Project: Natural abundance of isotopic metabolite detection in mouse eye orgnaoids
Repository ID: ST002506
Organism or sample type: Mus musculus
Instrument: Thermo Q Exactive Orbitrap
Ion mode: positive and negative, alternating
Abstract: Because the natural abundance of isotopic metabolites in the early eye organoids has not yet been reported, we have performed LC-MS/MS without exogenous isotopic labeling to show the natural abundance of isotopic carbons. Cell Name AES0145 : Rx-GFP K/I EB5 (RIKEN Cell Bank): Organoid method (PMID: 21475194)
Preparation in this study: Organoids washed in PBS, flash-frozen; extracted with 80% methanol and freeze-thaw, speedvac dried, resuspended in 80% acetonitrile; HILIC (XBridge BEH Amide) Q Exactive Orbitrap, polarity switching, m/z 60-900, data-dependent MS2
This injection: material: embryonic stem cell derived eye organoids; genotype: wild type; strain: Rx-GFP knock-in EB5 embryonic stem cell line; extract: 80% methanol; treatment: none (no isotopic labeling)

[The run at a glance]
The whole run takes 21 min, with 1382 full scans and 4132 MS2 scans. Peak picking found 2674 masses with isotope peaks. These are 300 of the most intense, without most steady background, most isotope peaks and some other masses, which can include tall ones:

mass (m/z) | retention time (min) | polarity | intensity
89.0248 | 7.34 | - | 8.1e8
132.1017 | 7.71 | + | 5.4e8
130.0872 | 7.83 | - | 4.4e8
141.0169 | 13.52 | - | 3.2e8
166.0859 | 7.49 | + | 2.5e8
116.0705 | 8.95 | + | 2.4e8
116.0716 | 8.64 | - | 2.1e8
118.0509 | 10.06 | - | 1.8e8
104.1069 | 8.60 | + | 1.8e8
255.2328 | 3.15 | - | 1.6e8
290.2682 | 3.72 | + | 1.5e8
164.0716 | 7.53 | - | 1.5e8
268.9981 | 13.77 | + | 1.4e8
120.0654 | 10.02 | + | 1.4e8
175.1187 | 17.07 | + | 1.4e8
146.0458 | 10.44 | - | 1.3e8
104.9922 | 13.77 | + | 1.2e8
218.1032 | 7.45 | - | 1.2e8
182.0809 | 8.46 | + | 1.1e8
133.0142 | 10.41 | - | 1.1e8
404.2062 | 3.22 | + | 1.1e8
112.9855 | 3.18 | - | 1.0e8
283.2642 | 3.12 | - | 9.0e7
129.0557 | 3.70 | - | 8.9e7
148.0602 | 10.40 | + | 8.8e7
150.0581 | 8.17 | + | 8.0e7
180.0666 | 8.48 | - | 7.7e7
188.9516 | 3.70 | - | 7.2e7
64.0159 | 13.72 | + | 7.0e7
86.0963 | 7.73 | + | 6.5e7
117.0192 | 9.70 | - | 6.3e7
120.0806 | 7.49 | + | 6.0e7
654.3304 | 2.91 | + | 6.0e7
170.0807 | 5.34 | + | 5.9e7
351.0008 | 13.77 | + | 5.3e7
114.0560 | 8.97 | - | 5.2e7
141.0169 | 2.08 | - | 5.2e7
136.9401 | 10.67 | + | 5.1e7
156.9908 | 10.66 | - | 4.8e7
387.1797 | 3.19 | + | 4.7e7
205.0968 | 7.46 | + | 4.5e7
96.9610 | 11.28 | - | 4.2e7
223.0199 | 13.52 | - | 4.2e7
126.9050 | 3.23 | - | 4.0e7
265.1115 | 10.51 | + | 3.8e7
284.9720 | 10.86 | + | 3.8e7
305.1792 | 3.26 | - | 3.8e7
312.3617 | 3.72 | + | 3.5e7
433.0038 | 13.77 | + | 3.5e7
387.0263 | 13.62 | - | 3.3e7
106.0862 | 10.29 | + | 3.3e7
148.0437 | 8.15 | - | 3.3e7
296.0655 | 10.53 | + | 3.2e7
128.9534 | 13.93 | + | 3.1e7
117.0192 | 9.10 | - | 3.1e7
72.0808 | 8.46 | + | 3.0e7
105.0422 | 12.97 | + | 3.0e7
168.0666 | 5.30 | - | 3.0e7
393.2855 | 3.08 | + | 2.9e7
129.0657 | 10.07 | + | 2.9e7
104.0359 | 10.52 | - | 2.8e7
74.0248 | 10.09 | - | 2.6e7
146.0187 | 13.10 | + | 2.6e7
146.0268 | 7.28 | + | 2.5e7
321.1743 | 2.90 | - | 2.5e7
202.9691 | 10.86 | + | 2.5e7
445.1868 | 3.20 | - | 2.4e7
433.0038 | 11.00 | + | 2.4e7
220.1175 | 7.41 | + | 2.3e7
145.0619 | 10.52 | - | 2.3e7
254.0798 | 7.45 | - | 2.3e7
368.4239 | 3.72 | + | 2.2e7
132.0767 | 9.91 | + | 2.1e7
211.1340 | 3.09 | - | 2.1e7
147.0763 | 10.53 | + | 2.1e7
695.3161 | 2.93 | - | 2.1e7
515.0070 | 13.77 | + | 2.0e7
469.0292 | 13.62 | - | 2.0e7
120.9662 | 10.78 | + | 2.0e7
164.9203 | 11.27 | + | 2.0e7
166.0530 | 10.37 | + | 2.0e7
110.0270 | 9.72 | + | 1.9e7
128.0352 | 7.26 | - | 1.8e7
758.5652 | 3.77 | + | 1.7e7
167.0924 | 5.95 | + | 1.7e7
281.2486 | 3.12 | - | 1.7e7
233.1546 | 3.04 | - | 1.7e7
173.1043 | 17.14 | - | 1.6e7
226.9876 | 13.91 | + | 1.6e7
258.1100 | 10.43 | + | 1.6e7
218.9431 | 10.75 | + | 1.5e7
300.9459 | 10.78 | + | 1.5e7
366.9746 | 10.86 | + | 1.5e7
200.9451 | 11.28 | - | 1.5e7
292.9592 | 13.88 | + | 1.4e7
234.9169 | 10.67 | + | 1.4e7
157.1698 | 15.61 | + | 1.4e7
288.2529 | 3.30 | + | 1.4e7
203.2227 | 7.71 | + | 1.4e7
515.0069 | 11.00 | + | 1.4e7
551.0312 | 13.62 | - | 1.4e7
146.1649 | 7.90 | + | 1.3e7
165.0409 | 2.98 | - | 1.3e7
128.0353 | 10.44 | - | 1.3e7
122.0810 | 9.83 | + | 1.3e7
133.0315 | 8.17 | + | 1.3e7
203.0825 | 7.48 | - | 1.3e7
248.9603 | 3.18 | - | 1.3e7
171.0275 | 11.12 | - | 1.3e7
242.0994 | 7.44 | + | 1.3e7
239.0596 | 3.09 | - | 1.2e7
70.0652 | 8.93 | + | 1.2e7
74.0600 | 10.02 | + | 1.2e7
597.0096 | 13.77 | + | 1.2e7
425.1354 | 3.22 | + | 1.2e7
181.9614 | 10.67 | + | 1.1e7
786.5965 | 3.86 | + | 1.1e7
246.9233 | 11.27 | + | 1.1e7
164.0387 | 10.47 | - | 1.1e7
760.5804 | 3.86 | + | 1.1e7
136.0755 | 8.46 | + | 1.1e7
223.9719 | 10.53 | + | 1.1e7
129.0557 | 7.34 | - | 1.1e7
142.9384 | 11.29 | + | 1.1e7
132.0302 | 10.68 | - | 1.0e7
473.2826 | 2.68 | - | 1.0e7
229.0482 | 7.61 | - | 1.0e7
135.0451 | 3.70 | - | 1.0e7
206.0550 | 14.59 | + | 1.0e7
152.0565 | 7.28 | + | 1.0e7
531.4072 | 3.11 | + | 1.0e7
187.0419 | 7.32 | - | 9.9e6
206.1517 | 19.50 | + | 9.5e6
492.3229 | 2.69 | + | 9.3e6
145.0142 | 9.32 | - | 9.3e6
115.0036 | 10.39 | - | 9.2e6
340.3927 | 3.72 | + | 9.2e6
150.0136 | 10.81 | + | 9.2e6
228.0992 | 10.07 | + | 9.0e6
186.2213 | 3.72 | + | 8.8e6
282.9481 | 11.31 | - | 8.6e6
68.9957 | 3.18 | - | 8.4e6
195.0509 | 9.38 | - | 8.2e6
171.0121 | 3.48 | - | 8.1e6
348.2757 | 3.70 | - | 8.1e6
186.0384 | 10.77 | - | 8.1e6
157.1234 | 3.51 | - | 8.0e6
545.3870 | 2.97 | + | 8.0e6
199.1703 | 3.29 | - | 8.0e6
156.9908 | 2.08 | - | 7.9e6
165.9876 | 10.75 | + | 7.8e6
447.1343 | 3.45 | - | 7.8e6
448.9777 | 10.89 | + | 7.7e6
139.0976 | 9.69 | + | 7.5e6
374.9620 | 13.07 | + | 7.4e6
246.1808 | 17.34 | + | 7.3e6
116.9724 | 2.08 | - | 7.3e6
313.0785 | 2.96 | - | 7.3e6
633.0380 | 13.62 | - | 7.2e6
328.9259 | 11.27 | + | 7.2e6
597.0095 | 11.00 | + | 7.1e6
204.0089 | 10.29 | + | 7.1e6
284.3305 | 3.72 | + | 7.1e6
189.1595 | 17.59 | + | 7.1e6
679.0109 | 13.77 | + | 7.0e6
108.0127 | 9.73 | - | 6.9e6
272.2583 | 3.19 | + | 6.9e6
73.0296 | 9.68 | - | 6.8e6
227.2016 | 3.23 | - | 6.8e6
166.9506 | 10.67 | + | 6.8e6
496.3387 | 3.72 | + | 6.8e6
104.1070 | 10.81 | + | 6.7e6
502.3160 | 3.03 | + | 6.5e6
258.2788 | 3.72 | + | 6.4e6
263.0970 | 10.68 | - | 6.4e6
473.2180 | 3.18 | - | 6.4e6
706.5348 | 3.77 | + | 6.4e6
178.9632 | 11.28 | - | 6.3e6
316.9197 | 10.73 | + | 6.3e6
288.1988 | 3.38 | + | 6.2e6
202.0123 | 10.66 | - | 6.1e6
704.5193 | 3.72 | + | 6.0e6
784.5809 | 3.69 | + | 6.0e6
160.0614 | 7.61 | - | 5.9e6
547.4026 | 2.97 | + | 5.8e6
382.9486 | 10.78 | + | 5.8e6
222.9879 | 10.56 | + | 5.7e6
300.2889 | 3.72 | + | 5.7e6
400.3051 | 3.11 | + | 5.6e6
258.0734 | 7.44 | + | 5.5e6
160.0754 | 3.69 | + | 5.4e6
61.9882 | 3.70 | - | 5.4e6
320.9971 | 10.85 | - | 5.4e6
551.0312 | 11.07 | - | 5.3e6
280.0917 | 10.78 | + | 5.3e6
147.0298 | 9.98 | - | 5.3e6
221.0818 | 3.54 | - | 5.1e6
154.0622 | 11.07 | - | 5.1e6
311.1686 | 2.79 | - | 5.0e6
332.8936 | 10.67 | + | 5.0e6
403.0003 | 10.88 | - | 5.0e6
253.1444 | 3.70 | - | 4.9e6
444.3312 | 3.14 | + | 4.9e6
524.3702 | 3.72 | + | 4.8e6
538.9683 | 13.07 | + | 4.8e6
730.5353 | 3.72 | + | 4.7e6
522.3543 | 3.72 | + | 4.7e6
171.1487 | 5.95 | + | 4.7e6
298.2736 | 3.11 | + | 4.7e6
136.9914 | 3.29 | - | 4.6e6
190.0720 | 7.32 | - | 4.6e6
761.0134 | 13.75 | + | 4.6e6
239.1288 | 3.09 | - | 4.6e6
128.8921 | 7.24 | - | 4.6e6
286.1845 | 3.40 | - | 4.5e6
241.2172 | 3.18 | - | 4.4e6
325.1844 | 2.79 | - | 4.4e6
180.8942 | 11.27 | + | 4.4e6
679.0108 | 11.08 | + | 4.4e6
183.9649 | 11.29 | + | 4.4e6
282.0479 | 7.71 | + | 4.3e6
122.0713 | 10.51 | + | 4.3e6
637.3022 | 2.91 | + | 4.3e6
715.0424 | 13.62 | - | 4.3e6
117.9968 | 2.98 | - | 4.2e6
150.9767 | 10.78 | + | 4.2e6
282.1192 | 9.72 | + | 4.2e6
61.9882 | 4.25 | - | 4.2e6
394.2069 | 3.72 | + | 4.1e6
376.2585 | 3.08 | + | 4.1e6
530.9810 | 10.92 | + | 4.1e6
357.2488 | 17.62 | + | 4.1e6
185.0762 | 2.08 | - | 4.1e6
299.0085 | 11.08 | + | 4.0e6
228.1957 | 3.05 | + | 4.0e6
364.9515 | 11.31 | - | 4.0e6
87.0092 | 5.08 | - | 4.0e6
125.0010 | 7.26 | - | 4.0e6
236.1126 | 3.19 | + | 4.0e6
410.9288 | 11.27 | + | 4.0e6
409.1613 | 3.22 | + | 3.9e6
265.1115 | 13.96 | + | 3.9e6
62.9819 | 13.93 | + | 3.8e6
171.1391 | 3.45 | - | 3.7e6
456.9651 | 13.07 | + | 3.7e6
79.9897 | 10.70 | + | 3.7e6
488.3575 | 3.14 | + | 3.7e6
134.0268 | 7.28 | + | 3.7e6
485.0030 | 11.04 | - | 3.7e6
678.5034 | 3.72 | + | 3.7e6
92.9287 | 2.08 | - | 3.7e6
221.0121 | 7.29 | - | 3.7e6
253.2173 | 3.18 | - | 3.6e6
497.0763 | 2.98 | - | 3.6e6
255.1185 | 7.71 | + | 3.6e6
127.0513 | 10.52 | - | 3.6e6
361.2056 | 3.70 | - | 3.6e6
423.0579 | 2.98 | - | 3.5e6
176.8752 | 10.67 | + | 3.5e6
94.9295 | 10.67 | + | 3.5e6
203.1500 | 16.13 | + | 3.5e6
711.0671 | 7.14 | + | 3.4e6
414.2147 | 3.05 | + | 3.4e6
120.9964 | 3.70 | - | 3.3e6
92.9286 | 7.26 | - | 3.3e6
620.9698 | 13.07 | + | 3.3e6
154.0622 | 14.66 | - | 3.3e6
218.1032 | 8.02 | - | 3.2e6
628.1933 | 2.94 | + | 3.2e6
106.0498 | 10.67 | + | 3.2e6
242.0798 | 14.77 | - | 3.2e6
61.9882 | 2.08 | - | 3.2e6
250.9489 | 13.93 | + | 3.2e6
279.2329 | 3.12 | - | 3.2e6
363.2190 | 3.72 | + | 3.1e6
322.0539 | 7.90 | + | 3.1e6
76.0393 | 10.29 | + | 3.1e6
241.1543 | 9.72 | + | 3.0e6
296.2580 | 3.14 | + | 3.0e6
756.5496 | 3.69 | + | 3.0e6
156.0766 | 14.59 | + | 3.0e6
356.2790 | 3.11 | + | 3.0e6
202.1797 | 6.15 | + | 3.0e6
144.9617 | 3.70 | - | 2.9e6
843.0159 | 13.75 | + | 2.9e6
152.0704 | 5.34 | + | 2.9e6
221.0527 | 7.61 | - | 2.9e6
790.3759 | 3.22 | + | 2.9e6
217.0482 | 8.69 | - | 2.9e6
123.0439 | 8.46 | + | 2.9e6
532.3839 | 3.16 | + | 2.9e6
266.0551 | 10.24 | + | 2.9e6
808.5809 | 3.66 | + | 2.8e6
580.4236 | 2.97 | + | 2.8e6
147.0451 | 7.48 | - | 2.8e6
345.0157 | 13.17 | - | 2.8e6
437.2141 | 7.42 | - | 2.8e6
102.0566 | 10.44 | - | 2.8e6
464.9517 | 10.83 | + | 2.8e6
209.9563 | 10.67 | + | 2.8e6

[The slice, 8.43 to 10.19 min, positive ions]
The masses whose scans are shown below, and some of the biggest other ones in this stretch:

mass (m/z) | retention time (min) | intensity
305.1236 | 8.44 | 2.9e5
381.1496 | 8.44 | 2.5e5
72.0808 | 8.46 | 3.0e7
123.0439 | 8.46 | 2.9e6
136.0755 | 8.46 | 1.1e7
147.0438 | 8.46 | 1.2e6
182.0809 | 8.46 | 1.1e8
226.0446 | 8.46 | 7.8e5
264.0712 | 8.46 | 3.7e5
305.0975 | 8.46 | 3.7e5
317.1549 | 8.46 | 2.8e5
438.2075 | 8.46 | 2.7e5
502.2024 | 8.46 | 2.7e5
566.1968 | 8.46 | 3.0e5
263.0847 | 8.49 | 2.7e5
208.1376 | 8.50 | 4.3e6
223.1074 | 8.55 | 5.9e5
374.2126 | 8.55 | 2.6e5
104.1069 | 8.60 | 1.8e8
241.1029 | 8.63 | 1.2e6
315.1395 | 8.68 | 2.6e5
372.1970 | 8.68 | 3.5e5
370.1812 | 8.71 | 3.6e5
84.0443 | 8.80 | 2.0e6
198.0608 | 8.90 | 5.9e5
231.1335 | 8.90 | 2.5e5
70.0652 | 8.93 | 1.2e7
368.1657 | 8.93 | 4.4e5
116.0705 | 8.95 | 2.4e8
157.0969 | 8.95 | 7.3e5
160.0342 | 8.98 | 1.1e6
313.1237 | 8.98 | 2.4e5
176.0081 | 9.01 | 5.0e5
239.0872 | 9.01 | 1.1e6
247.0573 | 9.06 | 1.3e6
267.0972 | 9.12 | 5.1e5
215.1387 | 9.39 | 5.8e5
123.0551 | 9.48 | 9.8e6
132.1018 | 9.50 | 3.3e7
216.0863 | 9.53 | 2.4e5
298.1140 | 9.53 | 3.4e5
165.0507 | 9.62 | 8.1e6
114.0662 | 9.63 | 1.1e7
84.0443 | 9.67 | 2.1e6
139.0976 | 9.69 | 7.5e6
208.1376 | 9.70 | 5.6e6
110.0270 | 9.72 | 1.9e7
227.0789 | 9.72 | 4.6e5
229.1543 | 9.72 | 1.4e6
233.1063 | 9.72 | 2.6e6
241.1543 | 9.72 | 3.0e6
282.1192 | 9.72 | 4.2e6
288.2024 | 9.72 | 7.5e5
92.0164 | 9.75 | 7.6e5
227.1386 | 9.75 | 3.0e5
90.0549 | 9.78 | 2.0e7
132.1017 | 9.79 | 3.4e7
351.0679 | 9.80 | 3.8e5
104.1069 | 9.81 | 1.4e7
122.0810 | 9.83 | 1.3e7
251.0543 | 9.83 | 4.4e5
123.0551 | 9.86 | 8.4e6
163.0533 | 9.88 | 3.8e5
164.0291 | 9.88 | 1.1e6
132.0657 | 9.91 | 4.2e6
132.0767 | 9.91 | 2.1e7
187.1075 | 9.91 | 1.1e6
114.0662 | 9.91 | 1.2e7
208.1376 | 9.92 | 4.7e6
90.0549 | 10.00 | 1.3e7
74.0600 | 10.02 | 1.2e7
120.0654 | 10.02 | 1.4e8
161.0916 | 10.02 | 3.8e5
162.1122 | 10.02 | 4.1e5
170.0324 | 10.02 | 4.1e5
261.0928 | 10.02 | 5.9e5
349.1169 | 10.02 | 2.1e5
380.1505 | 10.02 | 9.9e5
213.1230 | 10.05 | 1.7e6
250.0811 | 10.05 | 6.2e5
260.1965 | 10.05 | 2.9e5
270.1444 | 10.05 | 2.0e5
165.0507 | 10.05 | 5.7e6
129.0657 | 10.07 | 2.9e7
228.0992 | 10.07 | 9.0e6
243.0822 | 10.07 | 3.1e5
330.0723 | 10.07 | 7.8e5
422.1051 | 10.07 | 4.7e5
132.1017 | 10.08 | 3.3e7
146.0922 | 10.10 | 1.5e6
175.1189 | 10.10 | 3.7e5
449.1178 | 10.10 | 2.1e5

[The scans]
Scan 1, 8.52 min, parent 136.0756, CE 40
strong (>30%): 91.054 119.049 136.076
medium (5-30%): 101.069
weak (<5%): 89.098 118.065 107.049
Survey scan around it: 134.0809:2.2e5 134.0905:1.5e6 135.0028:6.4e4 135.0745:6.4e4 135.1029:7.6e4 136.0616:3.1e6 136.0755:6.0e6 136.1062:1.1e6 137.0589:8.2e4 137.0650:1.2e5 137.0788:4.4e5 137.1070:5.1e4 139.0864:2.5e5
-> Composition C8H10NO+; not identified further. May be an in-source fragment.
Annotated peaks: 136.076 C8H10NO+ (precursor) | 119.049 C8H7O+ (loss of NH3) | 118.065 C8H8N+ (loss of H2O) | 107.049 C7H7O+ (loss of CH3N) | 91.054 C7H7+ (loss of CH3NO)

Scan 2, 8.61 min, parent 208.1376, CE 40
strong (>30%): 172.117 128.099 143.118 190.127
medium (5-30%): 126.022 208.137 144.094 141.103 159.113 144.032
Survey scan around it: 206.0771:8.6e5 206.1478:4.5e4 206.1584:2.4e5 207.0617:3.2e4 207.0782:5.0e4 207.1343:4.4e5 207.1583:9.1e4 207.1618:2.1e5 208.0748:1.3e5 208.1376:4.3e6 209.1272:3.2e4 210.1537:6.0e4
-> Precursor loses H2O to 190.127, 2 H2O to 172.117. No confident formula. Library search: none.

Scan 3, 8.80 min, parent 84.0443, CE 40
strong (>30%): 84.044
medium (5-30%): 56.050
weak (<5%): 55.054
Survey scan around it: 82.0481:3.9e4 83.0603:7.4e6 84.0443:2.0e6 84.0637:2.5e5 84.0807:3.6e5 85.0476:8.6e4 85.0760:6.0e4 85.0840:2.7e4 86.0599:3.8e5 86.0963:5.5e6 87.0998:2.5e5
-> C4H6NO+; most likely C4H5NO as [M+H]+. No structure assigned.
Annotated peaks: 84.044 C4H6NO+ (precursor) | 56.050 C3H6N+ (loss of CO)

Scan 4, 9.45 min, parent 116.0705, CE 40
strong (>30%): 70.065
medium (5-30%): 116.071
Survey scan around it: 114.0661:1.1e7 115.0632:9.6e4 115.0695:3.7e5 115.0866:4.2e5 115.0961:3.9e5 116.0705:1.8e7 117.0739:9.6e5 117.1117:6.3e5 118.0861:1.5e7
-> C5H10NO2+; most likely C5H9NO2 as [M+H]+. No structure assigned. A better scan would help confirm this.
Annotated peaks: 116.071 C5H10NO2+ (precursor) | 70.065 C4H8N+ (loss of CH2O2)

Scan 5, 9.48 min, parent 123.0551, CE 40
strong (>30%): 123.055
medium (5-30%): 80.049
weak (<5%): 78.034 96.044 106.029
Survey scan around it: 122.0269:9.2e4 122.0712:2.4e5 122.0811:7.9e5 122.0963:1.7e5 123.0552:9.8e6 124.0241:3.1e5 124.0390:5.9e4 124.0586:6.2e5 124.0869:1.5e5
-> Tentatively Nicotinamide, NC(=O)c1cccnc1 (C6H6N2O, [M+H]+).
Annotated peaks: 123.055 C6H7N2O+ (precursor) | 106.029 C6H4NO+ (loss of NH3) | 96.044 C5H6NO+ (loss of HCN) | 80.049 C5H6N+ (loss of HNCO) | 78.034 C5H4N+ (loss of CH3NO)
Possible structures for C6H6N2O [M+H]+ (probability): Nicotinamide, NC(=O)c1cccnc1 (0.61) | something else (0.39)

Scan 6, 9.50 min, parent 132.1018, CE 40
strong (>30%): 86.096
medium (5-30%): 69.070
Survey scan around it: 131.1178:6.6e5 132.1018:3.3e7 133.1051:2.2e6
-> [M+H]+ of C6H13NO2; a weak lead is Isoleucine, CCC(C)C(N)C(=O)O or something close to it. Class: Carboxylic acids and derivatives.
Annotated peaks: 86.096 C5H12N+ (loss of CH2O2) | 69.070 C5H9+ (loss of CH5NO2)

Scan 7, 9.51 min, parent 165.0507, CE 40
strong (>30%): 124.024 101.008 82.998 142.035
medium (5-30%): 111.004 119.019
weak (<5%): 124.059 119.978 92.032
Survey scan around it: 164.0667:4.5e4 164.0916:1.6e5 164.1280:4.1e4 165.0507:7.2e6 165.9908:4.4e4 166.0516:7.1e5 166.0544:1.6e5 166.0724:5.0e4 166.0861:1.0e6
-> Likely magnesium adduct ion: MgC6H9N2O2+.

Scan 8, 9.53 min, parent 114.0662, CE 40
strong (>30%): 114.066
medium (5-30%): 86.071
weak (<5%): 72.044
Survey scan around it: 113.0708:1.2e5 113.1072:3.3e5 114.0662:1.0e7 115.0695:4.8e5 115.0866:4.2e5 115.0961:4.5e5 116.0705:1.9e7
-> [M+H]+ of C4H7N3O; probably Creatinine, CN1CC(=O)NC1=N or a near isomer.
Annotated peaks: 114.066 C4H8N3O+ (precursor) | 86.071 C3H8N3+ (loss of CO) | 72.044 C3H6NO+ (loss of CH2N2)
Possible structures (probability): Creatinine, CN1CC(=O)NC1=N as [M+H]+ (0.36) | Creatine, CN(CC(=O)O)C(=N)N as [M+H-H2O]+ (0.05) | something else (0.59)

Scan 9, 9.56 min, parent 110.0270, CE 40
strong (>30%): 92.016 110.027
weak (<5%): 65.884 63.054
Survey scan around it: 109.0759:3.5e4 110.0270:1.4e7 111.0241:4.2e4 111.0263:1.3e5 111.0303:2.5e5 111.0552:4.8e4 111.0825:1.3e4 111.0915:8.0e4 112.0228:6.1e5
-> Tentatively Hypotaurine, NCCS(=O)O (C2H7NO2S, [M+H]+).
Annotated peaks: 110.027 C2H8NO2S+ (precursor) | 92.016 C2H6NOS+ (loss of H2O)
Possible structures for C2H7NO2S [M+H]+ (probability): Hypotaurine, NCCS(=O)O (0.56) | C=S(=O)(O)NC (0.07) | C=S(=O)(O)CN (0.06) | something else (0.31)

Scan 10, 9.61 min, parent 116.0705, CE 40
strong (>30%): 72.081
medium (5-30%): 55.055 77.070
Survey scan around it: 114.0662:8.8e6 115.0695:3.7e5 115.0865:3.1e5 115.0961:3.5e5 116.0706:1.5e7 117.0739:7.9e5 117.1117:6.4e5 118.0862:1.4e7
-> C5H10NO2+; most likely C5H9NO2 as [M+H]+. No structure assigned.
Annotated peaks: 72.081 C4H10N+ (loss of CO2) | 55.055 C4H7+ (loss of CH3NO2)

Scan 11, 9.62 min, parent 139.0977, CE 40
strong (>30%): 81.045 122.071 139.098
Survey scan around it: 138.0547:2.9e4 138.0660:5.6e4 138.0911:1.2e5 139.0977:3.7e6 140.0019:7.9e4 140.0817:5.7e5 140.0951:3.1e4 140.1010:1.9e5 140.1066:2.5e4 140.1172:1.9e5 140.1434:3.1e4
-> Composition C6H11N4+; not identified further. Class: Diazines.
Annotated peaks: 139.098 C6H11N4+ (precursor) | 122.071 C6H8N3+ (loss of NH3) | 81.045 C4H5N2+ (loss of C2H6N2)

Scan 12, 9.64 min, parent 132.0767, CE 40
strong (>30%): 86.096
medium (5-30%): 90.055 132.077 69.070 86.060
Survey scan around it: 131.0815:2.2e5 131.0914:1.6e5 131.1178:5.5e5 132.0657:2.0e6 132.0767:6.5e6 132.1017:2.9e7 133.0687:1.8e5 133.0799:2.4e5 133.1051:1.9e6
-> Composition C4H10N3O2+; not identified further. Much of the strong signal is not assigned to this ion. The spectrum may be mixed.

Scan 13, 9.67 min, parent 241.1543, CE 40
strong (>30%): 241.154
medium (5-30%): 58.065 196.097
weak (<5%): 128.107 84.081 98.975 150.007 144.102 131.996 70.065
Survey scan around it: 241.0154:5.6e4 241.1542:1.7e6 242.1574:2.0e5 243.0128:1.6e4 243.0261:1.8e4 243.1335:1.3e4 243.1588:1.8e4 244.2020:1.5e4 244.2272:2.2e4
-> Composition C12H21N2O3+; not identified further. Class: Carboxylic acids and derivatives.
Annotated peaks: 241.154 C12H21N2O3+ (precursor) | 196.097 C10H14NO3+ (loss of C2H7N) | 144.102 C7H14NO2+ (loss of C5H7NO) | 128.107 C7H14NO+ | 84.081 C5H10N+ | 70.065 C4H8N+ | 58.065 C3H8N+

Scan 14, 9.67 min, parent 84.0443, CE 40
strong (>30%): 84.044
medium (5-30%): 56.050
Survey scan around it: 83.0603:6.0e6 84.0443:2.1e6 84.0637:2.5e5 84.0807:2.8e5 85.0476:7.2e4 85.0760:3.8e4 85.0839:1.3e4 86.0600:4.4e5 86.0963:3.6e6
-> C4H6NO+; most likely C4H5NO as [M+H]+. No structure assigned.
Annotated peaks: 84.044 C4H6NO+ (precursor) | 56.050 C3H6N+ (loss of CO)

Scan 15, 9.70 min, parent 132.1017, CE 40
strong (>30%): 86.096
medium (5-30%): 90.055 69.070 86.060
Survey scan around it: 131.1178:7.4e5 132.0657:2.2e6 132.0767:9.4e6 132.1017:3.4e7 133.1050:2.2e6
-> [M+H]+ of C6H13NO2; a weak lead is Leucine, CC(C)CC(N)C(=O)O or something close to it. Class: Carboxylic acids and derivatives.
Annotated peaks: 90.055 C3H8NO2+ (loss of C3H6) | 86.096 C5H12N+ (loss of CH2O2) | 86.060 C4H8NO+ (loss of C2H6O) | 69.070 C5H9+ (loss of CH5NO2)

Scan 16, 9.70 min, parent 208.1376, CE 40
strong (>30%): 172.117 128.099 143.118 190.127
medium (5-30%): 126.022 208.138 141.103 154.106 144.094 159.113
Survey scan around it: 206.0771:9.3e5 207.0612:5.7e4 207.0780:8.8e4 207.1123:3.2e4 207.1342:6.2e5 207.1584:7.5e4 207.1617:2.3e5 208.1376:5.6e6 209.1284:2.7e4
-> Precursor loses H2O to 190.127, 2 H2O to 172.117, 3 H2O to 154.106. No confident formula. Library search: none.

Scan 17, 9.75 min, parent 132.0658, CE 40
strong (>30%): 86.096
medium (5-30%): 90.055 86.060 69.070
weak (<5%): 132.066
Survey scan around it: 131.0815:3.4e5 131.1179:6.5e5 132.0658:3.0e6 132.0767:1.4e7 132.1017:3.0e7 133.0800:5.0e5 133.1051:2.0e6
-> C5H10NO3+; most likely C5H9NO3 as [M+H]+. No structure assigned. Much of the strong signal is not assigned to this ion. The spectrum may be mixed.

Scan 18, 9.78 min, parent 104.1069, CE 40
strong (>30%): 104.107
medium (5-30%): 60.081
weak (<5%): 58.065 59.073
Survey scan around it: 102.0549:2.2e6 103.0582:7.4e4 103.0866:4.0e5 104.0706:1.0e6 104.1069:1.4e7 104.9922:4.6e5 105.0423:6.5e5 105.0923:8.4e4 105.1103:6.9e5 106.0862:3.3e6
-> Tentatively Choline, C[N+](C)(C)CCO (C5H14NO, [M]+).
Annotated peaks: 104.107 C5H14NO+ (precursor) | 60.081 C3H10N+ (loss of C2H4O) | 58.065 C3H8N+ (loss of C2H6O)
Possible structures for C5H14NO [M]+ (probability): Choline, C[N+](C)(C)CCO (0.57) | something else (0.43)

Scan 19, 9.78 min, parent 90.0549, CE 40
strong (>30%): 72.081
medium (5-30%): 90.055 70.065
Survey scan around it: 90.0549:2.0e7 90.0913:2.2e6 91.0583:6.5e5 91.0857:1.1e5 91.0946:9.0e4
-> Composition C3H8NO2+; not identified further. Much of the strong signal is not assigned to this ion.

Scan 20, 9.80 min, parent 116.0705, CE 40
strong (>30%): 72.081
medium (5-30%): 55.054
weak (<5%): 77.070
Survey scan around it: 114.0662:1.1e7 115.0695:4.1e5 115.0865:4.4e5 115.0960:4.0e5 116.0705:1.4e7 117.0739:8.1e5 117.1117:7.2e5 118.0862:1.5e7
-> C5H10NO2+; most likely C5H9NO2 as [M+H]+. No structure assigned.
Annotated peaks: 72.081 C4H10N+ (loss of CO2) | 55.054 C4H7+ (loss of CH3NO2)

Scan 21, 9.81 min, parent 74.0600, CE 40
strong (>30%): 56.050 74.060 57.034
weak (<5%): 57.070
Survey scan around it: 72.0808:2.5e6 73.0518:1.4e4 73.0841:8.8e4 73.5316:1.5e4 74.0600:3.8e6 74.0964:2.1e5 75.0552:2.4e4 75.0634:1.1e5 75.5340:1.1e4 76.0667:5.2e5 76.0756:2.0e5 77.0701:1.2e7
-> C3H8NO+; most likely C3H7NO as [M+H]+. No structure assigned.
Annotated peaks: 74.060 C3H8NO+ (precursor) | 57.034 C3H5O+ (loss of NH3) | 56.050 C3H6N+ (loss of H2O)
Possible structures for C3H7NO [M+H]+ (probability): Aminoacetone, CC(=O)CN (0.32) | something else (0.68)

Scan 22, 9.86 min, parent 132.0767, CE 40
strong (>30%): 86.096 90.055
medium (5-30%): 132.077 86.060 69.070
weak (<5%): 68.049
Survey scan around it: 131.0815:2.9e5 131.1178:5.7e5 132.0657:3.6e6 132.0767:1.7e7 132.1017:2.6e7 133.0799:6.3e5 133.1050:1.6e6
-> Composition C4H10N3O2+; not identified further. Much of the strong signal is not assigned to this ion. The spectrum may be mixed.

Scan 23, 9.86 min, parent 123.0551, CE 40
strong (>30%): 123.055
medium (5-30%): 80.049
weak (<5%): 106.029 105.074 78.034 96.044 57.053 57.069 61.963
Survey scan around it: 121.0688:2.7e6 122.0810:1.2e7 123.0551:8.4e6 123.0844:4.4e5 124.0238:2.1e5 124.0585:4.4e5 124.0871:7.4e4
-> [M+H]+ of C6H6N2O, probably Nicotinamide, NC(=O)c1cccnc1. Class: Pyridines and derivatives.
Annotated peaks: 123.055 C6H7N2O+ (precursor) | 106.029 C6H4NO+ (loss of NH3) | 96.044 C5H6NO+ (loss of HCN) | 80.049 C5H6N+ (loss of HNCO) | 78.034 C5H4N+ (loss of CH3NO)
Possible structures for C6H6N2O [M+H]+ (probability): Nicotinamide, NC(=O)c1cccnc1 (0.90) | something else (0.10)

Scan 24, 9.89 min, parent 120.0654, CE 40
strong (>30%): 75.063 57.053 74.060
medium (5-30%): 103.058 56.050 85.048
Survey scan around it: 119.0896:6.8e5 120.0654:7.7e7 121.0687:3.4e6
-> C4H10NO3+; most likely C4H9NO3 as [M+H]+. No structure assigned. Much of the strong signal is not assigned to this ion.

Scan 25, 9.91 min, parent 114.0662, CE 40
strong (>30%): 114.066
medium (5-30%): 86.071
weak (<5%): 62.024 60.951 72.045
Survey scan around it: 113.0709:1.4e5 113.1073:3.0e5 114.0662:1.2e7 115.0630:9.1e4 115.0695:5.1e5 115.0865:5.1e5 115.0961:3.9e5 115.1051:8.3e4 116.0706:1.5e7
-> C4H8N3O+; most likely C4H7N3O as [M+H]+. No structure assigned.
Annotated peaks: 114.066 C4H8N3O+ (precursor) | 86.071 C3H8N3+ (loss of CO) | 72.045 C3H6NO+ (loss of CH2N2)
Possible structures for C4H7N3O [M+H]+ (probability): Creatinine, Cn1cc(O)nc1N (0.22) | something else (0.78)

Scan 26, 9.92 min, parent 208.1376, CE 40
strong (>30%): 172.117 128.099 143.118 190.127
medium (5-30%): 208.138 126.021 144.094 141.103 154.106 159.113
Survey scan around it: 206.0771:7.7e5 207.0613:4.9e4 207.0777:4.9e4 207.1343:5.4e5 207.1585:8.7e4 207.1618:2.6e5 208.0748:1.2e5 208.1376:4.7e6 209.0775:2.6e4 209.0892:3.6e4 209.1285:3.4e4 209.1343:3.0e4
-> Precursor loses H2O to 190.127, 2 H2O to 172.117, 3 H2O to 154.106. No confident formula. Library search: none.

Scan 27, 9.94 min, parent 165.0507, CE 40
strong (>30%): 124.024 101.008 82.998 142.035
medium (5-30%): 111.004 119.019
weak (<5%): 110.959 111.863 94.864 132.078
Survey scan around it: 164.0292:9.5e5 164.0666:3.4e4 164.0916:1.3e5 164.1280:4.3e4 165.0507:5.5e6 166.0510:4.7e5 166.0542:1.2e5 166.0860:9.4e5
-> Likely magnesium adduct ion: MgC6H9N2O2+.

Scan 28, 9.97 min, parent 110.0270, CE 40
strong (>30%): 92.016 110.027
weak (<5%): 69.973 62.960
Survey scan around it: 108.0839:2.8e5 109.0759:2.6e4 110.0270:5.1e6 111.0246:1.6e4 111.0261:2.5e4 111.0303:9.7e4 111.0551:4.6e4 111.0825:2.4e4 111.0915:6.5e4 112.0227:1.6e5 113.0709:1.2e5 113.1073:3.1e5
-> Tentatively Hypotaurine, NCCS(=O)O (C2H7NO2S, [M+H]+).
Annotated peaks: 110.027 C2H8NO2S+ (precursor) | 92.016 C2H6NOS+ (loss of H2O)
Possible structures for C2H7NO2S [M+H]+ (probability): Hypotaurine, NCCS(=O)O (0.63) | C=S(=O)(O)NC (0.07) | CC=S(N)(=O)O (0.03) | something else (0.27)

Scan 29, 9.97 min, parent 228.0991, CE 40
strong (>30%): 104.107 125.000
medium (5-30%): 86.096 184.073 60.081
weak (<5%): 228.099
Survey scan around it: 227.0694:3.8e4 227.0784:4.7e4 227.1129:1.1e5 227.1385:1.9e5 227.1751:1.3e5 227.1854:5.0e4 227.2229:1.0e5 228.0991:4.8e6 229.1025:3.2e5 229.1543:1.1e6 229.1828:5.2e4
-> Composition C7H19NO5P+; not identified further.
Annotated peaks: 228.099 C7H19NO5P+ (precursor) | 184.073 C5H15NO4P+ (loss of C2H4O) | 125.000 C2H6O4P+ | 104.107 C5H14NO+ | 86.096 C5H12N+ | 60.081 C3H10N+

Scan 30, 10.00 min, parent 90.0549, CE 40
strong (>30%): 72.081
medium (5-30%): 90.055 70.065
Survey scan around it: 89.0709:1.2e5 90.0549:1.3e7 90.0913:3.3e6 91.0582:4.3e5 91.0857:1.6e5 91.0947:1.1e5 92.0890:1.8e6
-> Composition C3H8NO2+; not identified further. May be an in-source fragment. Much of the strong signal is not assigned to this ion.

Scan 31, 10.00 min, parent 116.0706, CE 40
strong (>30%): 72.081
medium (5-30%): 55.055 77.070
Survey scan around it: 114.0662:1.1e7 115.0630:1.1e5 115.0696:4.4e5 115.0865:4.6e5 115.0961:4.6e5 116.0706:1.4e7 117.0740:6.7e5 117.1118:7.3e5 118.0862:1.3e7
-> C5H10NO2+; most likely C5H9NO2 as [M+H]+. No structure assigned.
Annotated peaks: 72.081 C4H10N+ (loss of CO2) | 55.055 C4H7+ (loss of CH3NO2)

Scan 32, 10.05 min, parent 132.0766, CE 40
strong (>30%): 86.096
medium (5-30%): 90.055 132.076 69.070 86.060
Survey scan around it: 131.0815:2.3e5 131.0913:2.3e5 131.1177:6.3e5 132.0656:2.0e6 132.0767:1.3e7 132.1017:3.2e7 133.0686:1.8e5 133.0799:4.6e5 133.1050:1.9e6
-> Composition C4H10N3O2+; not identified further. Much of the strong signal is not assigned to this ion. The spectrum may be mixed.

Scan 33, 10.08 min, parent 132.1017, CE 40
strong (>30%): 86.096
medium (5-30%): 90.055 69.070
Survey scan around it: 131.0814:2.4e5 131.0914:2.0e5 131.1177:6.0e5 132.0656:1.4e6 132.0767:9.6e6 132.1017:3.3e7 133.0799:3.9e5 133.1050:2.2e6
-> [M+H]+ of C6H13NO2; a weak lead is Leucine, CC(C)CC(N)C(=O)O or something close to it. Class: Carboxylic acids and derivatives.
Annotated peaks: 90.055 C3H8NO2+ (loss of C3H6) | 86.096 C5H12N+ (loss of CH2O2) | 69.070 C5H9+ (loss of CH5NO2)

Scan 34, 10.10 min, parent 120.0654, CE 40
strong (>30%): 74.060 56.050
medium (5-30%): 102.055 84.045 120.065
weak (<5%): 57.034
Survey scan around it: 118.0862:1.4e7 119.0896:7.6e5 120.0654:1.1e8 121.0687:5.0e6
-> C4H10NO3+; most likely C4H9NO3 as [M+H]+. No structure assigned. Class: Carboxylic acids and derivatives.
Annotated peaks: 120.065 C4H10NO3+ (precursor) | 102.055 C4H8NO2+ (loss of H2O) | 84.045 C4H6NO+ (loss of 2 H2O) | 74.060 C3H8NO+ (loss of CH2O2) | 56.050 C3H6N+ (loss of CH2O2 + H2O)
Possible structures for C4H9NO3 [M+H]+ (probability): threonine, CC(O)C(N)C(=O)O (0.16) | something else (0.84)

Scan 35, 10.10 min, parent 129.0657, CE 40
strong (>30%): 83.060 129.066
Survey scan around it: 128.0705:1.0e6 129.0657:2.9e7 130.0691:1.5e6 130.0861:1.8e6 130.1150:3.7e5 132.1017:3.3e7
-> Composition C5H9N2O2+; not identified further. Class: Carboxylic acids and derivatives.
Annotated peaks: 129.066 C5H9N2O2+ (precursor) | 83.060 C4H7N2+ (loss of CH2O2)

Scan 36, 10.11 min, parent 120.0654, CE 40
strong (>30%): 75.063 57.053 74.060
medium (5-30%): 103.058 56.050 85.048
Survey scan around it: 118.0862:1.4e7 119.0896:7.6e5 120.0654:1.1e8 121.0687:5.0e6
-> C4H10NO3+; most likely C4H9NO3 as [M+H]+. No structure assigned. Much of the strong signal is not assigned to this ion.

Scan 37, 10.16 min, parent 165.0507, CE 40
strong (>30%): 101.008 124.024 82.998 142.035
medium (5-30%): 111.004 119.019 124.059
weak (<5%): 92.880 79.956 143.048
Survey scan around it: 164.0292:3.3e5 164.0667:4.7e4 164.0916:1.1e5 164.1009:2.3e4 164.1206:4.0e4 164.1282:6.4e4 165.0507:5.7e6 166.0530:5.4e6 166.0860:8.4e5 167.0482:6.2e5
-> Likely magnesium adduct ion: MgC6H9N2O2+.

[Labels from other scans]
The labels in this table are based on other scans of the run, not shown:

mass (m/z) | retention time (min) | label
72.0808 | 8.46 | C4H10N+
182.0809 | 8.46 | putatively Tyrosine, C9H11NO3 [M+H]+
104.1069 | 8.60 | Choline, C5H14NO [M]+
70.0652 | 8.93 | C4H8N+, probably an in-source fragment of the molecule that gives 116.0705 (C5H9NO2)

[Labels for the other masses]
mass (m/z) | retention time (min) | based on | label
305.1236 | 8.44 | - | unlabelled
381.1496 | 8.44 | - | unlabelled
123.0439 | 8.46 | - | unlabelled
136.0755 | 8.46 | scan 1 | C8H10NO+
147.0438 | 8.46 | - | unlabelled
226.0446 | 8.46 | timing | probably [M+2Na-H]+ of the molecule that gives 182.0809 (putatively Tyrosine)
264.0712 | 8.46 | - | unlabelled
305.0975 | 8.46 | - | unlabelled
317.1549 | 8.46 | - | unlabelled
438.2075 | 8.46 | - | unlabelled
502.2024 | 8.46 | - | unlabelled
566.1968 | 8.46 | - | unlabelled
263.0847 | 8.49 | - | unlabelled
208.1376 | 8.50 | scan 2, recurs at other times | unlabelled (perhaps background, or a peak's tail)
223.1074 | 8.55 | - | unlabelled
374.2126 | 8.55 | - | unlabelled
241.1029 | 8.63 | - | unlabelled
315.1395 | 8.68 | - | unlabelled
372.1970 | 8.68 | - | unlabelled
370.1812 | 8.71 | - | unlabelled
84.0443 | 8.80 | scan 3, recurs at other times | probably C4H5NO [M+H]+ (perhaps background, or a peak's tail)
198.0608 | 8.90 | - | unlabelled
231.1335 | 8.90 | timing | probably [2M+H]+ of the molecule that gives 116.0705 (C5H9NO2)
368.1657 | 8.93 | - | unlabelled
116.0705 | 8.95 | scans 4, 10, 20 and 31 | probably C5H9NO2 [M+H]+
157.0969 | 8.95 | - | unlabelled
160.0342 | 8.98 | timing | probably [M+2Na-H]+ of the molecule that gives 116.0705 (C5H9NO2)
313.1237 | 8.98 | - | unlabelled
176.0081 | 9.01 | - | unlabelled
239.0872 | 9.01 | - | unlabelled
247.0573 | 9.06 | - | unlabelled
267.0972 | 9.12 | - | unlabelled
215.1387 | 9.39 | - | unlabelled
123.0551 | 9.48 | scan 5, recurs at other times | tentatively Nicotinamide, C6H6N2O [M+H]+ (perhaps background, or a peak's tail)
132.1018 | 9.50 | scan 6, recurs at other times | tentatively Isoleucine or an isomer, C6H13NO2 [M+H]+ (perhaps background, or a peak's tail)
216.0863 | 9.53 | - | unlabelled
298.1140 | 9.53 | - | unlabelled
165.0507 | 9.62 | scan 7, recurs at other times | probably a magnesium adduct ion (perhaps background, or a peak's tail)
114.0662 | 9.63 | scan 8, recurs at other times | likely Creatinine or an isomer, C4H7N3O [M+H]+ (perhaps background, or a peak's tail)
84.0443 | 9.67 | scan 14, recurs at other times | probably C4H5NO [M+H]+ (perhaps background, or a peak's tail)
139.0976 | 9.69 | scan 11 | C6H11N4+
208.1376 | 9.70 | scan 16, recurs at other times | unlabelled (perhaps background, or a peak's tail)
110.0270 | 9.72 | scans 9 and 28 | tentatively Hypotaurine, C2H7NO2S [M+H]+
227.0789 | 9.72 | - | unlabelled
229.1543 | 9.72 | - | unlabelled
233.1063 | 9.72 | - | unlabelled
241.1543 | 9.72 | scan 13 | C12H21N2O3+
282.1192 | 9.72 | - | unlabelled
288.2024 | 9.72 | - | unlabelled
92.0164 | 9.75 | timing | probably [M+H-H2O]+ of the molecule that gives 110.0270 (tentatively Hypotaurine)
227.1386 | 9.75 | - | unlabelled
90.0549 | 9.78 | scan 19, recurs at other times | probably C3H8NO2+ (the spectrum may be mixed) (perhaps background, or a peak's tail)
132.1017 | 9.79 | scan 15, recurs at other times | tentatively Leucine or an isomer, C6H13NO2 [M+H]+ (perhaps background, or a peak's tail)
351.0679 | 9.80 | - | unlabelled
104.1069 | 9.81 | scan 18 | tentatively Choline, C5H14NO [M]+
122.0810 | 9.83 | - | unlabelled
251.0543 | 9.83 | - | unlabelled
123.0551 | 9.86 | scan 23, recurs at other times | likely Nicotinamide, C6H6N2O [M+H]+ (perhaps background, or a peak's tail)
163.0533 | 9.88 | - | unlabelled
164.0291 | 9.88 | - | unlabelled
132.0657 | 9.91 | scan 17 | probably C5H9NO3 [M+H]+ (the spectrum may be mixed)
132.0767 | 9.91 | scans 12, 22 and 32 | probably C4H10N3O2+ (the spectrum may be mixed)
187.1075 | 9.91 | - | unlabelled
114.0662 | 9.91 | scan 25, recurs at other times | probably C4H7N3O [M+H]+ (perhaps background, or a peak's tail)
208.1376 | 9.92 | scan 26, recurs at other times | unlabelled (perhaps background, or a peak's tail)
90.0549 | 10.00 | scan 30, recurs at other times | probably C3H8NO2+ (the spectrum may be mixed) (perhaps background, or a peak's tail)
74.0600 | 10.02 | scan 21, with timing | C3H8NO+, probably an in-source fragment of the molecule that gives 120.0654 (C4H9NO3)
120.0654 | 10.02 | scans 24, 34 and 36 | probably C4H9NO3 [M+H]+ (the spectrum may be mixed)
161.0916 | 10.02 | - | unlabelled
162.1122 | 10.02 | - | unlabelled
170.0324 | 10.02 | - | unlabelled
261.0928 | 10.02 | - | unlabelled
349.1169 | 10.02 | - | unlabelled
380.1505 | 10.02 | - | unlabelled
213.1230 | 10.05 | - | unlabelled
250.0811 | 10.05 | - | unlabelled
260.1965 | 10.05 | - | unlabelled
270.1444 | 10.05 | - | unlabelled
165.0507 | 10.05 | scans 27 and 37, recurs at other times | probably a magnesium adduct ion (perhaps background, or a peak's tail)
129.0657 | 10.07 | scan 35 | C5H9N2O2+
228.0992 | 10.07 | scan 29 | C7H19NO5P+
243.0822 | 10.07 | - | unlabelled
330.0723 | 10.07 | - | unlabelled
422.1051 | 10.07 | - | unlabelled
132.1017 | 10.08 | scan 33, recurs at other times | tentatively Leucine or an isomer, C6H13NO2 [M+H]+ (perhaps background, or a peak's tail)
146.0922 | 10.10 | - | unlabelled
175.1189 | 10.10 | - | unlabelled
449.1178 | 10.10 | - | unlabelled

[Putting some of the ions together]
- At 8.46 min, 2 masses probably come from one molecule, putatively Tyrosine (C9H11NO3): 182.0809 [M+H]+ and 226.0446 [M+2Na-H]+.
- At 8.95 min, 4 masses probably come from one molecule, C5H9NO2: 116.0705 [M+H]+, 160.0342 [M+2Na-H]+, 231.1335 [2M+H]+ and 70.0652 fragment.
- At 9.72 min, 2 masses probably come from one molecule, tentatively Hypotaurine (C2H7NO2S): 110.0270 [M+H]+ and 92.0164 [M+H-H2O]+.
- At 10.02 min, 2 masses probably come from one molecule, C4H9NO3: 120.0654 [M+H]+ and 74.0600 fragment.